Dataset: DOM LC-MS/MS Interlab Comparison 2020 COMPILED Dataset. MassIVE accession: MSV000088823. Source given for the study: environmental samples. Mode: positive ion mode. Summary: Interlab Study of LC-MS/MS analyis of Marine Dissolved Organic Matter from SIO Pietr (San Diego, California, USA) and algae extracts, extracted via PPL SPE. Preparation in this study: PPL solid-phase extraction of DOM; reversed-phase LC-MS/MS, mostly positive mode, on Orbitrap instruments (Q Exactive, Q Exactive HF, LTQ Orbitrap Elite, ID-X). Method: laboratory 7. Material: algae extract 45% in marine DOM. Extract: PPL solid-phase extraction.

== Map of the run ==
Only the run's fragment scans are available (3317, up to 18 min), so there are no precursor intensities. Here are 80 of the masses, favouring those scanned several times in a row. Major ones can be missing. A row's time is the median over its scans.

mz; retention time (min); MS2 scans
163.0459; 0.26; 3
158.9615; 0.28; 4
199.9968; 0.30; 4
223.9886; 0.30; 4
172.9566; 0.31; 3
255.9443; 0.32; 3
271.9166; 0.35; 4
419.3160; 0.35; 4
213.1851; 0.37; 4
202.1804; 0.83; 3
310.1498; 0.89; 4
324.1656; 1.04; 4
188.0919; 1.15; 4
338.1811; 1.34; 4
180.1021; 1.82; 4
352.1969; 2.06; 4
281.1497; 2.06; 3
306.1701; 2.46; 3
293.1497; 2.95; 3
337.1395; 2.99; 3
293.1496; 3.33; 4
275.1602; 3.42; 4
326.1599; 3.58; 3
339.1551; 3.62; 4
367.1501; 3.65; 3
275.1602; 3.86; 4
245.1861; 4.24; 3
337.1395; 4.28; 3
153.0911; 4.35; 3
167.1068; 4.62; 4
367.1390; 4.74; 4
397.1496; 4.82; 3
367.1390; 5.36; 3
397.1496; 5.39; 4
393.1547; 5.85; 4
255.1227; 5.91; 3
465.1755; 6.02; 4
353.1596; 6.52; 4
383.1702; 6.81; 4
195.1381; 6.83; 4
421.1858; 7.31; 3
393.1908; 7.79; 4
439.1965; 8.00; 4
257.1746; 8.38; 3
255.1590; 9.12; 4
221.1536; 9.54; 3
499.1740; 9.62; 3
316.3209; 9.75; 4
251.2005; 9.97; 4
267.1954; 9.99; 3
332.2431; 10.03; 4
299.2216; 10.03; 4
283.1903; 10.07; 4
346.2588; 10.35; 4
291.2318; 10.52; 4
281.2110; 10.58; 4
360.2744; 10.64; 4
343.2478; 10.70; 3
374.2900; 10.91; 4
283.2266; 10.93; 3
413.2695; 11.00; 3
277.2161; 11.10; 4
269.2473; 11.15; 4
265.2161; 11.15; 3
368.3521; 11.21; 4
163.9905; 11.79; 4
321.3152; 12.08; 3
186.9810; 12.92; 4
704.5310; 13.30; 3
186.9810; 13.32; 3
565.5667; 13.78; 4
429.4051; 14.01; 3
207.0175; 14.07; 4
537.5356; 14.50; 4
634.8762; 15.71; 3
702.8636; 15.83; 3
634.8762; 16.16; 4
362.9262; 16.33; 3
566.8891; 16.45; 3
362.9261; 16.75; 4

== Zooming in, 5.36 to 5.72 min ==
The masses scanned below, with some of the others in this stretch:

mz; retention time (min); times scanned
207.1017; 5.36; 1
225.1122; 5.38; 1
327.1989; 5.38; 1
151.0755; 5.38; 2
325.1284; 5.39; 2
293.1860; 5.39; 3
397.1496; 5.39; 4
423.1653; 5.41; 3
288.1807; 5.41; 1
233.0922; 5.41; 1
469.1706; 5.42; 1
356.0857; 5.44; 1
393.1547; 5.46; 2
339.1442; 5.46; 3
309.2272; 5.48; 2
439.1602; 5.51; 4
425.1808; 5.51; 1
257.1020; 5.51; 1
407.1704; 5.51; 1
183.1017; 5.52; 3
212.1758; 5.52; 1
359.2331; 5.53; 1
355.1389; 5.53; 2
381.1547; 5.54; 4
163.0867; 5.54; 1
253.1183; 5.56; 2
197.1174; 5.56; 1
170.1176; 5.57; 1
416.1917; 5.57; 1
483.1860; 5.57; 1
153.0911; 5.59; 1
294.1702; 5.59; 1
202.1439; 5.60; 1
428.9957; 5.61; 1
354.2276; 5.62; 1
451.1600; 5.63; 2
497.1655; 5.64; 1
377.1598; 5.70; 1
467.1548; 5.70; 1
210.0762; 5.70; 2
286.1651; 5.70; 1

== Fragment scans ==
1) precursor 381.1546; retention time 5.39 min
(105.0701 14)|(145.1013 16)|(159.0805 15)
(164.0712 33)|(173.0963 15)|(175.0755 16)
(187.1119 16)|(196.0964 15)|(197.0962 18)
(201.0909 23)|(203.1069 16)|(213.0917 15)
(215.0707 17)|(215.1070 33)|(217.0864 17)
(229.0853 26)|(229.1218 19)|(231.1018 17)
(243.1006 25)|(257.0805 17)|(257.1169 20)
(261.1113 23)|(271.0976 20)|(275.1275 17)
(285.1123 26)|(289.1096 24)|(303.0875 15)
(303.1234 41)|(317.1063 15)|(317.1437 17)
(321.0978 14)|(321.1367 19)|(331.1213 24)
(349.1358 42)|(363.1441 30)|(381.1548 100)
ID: Ion C19H25O8+, likely [M+H]+ of C19H24O8; structure open. A better scan would help confirm this. (p = 0.91)

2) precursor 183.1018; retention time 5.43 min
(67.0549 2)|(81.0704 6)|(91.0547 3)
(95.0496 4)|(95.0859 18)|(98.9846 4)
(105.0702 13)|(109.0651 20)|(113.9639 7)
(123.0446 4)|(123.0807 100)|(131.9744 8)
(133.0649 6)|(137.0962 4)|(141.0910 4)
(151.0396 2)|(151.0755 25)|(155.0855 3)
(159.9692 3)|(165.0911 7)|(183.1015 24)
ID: Ion formula C10H15O3+; adduct and structure open. (p = 0.98)

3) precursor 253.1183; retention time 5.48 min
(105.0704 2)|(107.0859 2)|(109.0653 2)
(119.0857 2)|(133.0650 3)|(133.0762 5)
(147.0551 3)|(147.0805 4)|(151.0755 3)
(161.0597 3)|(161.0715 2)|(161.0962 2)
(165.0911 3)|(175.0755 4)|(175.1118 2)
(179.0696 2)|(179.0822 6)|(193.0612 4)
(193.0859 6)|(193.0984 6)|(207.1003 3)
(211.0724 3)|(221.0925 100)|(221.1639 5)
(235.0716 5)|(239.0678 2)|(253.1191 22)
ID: Ion C12H17N2O4+, likely [M+H]+ of C12H16N2O4; structure open. (p = 0.96)

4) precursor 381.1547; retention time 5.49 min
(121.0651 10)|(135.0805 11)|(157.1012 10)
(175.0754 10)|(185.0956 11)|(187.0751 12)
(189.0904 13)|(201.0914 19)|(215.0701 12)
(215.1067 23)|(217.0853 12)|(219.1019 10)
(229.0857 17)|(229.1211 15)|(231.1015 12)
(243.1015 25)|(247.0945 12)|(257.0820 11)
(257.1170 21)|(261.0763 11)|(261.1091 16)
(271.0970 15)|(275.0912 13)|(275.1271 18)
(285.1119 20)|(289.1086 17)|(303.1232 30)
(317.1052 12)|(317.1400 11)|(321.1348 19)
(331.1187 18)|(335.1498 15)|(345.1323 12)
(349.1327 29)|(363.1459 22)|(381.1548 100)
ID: Ion C19H25O8+, likely [M+H]+ of C19H24O8; structure open. (p = 0.92)

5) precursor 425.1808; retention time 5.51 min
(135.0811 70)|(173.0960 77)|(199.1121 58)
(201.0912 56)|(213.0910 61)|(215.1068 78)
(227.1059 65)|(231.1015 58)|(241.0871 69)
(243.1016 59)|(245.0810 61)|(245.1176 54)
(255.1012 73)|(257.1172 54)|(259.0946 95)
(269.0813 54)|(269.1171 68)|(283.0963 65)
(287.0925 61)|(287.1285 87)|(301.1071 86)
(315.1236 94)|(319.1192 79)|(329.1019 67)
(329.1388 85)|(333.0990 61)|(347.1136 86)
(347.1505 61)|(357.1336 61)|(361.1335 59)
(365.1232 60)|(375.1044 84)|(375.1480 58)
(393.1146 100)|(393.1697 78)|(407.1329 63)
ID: Ion formula C21H29O9+; adduct and structure open. A better scan would help confirm this. (p = 0.95)

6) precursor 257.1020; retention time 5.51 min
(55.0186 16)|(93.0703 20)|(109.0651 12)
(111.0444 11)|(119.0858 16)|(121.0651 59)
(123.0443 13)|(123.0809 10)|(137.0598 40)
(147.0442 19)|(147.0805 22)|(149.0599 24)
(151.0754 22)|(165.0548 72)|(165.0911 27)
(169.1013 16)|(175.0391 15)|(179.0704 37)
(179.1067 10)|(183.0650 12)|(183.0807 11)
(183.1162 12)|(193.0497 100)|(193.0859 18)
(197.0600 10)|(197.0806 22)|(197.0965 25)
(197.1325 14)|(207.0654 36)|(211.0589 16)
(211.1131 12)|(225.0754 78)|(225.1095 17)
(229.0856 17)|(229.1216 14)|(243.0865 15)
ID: Ion C12H17O6+, likely [M+H]+ of C12H16O6; structure open. (p = 0.96)

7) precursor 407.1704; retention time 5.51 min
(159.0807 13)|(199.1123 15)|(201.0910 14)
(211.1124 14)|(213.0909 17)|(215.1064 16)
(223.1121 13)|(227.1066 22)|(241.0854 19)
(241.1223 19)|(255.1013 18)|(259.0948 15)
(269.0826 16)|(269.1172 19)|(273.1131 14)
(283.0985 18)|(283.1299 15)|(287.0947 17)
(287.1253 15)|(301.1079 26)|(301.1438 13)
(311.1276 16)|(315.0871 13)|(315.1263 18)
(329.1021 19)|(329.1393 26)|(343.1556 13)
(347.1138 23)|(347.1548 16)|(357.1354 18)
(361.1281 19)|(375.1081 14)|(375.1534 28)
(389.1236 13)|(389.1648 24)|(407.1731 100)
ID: Ion C21H27O8+, likely [M+H]+ of C21H26O8; structure open. (p = 0.83).
Candidates for C21H26O8 [M+H]+, with the chance of each:
- Ailantinol A, COC(=O)C(C)C1CC(=O)OC2CC3C(C)=CC(=O)C(O)C3(C)C3C(=O)OCC213: 0.20
- COC(=O)CC1C(C)C(=O)OC2CC3C(C)=CC(=O)C(O)C3(C)C3C(=O)OCC213: 0.03
- something else: 0.77

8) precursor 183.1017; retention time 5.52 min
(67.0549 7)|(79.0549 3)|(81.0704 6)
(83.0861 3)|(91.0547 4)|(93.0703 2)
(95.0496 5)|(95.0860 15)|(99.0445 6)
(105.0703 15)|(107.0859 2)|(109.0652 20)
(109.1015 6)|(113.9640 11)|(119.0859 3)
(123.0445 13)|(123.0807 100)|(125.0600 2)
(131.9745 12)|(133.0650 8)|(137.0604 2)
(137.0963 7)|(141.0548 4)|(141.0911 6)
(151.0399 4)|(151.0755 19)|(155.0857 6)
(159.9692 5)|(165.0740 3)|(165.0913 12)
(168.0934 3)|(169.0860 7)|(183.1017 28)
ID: Ion formula C10H15O3+; adduct and structure open. (p = 0.98)

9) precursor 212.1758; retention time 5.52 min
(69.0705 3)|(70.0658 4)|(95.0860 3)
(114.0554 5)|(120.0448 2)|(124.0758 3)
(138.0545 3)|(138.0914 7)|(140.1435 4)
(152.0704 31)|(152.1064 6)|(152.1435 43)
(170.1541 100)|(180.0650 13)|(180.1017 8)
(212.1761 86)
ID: Ion C11H22N3O+, likely [M+H]+ of C11H21N3O; structure open. (p = 0.77)

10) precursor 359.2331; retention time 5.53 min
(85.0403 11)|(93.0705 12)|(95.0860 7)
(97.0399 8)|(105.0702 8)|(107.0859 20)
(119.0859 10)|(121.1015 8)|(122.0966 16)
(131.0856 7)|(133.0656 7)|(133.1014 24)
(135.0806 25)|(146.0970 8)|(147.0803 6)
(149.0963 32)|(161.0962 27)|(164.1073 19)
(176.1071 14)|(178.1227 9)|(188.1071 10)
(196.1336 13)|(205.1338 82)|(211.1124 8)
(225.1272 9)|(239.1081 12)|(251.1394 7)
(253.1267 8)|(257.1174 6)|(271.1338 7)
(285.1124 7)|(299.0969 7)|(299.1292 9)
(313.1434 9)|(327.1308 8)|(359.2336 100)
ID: Ion C21H31N2O3+, likely [M+H]+ of C21H30N2O3; structure open. A better scan would help confirm this. (p = 0.76)

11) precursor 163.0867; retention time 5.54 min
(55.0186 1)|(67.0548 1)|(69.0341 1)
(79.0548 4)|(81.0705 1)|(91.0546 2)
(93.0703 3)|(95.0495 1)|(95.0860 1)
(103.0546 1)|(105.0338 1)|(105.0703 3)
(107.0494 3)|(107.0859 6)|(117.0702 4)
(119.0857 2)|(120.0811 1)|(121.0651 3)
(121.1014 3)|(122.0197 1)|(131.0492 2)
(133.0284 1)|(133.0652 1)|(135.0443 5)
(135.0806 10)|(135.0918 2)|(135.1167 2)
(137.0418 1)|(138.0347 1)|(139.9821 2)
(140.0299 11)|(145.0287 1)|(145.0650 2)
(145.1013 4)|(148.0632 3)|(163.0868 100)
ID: Assigned ions: 121.0651 C8H9O+, 107.0859 C8H11+, 93.0703 C7H9+, 79.0548 C6H7+. Ion formula probably C9H11N2O+.

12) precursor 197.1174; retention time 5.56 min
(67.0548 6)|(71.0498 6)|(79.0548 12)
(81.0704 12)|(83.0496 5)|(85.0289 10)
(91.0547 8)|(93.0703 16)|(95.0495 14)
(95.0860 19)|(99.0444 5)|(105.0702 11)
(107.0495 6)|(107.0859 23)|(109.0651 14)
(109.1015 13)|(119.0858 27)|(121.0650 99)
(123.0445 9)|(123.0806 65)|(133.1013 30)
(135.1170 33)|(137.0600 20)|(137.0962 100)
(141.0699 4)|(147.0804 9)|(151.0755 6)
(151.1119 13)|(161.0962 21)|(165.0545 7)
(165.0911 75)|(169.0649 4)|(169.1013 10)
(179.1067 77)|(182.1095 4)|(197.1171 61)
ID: Ion formula C11H17O3+; adduct and structure open. (p = 1.00)

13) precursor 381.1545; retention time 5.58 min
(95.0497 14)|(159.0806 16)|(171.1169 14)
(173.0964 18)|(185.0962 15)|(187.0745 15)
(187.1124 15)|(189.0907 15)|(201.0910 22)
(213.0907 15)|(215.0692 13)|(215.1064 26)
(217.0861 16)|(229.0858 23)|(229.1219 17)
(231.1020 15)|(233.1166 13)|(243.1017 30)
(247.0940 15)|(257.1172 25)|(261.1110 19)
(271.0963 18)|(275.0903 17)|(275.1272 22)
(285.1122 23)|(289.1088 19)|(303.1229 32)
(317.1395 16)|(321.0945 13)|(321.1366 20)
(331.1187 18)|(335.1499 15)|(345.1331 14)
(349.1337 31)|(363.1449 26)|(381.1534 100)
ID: Ion C19H25O8+, likely [M+H]+ of C19H24O8; structure open. (p = 0.95)

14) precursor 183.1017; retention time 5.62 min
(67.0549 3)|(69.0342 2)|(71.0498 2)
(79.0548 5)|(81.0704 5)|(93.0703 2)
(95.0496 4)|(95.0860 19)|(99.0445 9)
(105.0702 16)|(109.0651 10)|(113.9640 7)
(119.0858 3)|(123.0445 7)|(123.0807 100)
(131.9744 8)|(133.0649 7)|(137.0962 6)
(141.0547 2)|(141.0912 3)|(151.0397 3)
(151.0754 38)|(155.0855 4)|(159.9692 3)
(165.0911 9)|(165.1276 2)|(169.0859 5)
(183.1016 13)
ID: Ion formula C10H15O3+; adduct and structure open. (p = 0.98)

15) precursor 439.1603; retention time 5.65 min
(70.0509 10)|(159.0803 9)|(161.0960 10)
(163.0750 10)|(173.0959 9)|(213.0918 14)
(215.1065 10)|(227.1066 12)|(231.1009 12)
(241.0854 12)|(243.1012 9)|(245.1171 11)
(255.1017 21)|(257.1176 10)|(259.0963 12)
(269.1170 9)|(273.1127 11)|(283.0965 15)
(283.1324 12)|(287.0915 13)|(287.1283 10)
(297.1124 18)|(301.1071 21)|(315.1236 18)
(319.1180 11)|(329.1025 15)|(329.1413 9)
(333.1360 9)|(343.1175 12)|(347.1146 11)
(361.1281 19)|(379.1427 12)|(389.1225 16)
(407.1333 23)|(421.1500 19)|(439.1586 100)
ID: Likely calcium adduct ion: CaC15H31N2O10+. (p = 0.57)

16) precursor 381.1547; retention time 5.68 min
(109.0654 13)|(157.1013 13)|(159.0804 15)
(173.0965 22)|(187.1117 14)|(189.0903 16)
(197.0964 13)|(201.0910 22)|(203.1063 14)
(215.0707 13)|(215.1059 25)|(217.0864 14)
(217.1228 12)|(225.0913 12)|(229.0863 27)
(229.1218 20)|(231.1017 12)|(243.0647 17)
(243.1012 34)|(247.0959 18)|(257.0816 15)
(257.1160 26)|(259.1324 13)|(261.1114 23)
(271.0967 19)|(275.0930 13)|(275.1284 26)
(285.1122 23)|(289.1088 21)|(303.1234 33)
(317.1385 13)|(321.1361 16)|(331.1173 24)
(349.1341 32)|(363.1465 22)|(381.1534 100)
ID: Peaks explained: 303.1234 C17H19O5+, 229.0863 C14H13O3+. Ion C19H25O8+, likely [M+H]+ of C19H24O8; structure open. (p = 0.93)

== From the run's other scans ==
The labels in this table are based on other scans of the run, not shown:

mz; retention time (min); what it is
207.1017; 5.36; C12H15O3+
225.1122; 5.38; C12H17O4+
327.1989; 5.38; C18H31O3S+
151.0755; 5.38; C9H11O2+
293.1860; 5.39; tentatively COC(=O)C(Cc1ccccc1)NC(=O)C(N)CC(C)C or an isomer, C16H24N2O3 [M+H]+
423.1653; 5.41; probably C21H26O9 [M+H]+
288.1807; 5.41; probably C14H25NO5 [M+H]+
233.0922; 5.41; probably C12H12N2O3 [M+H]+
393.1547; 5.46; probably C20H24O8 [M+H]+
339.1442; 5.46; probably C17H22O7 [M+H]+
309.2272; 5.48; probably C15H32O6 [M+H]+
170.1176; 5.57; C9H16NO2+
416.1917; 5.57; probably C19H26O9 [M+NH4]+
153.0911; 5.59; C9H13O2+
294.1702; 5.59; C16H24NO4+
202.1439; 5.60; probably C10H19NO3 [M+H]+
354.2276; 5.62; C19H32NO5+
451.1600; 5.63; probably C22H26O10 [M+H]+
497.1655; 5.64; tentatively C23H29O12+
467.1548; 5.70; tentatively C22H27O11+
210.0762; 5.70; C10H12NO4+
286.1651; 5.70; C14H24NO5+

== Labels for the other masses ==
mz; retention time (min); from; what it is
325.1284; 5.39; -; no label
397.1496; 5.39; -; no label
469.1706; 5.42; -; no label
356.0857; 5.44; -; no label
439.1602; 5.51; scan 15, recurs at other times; probably a calcium adduct ion (perhaps background, or a peak's tail)
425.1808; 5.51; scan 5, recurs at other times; probably C21H29O9+ (perhaps background, or a peak's tail)
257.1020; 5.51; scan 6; probably C12H16O6 [M+H]+
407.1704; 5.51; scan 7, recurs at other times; probably C21H26O8 [M+H]+ (perhaps background, or a peak's tail)
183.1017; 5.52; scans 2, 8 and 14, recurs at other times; C10H15O3+ (perhaps background, or a peak's tail)
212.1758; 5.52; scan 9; probably C11H21N3O [M+H]+
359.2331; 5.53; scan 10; probably C21H30N2O3 [M+H]+
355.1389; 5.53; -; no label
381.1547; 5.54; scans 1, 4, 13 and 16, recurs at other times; probably C19H24O8 [M+H]+ (perhaps background, or a peak's tail)
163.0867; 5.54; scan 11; tentatively C9H11N2O+
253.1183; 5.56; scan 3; probably C12H16N2O4 [M+H]+
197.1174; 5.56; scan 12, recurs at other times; C11H17O3+ (perhaps background, or a peak's tail)
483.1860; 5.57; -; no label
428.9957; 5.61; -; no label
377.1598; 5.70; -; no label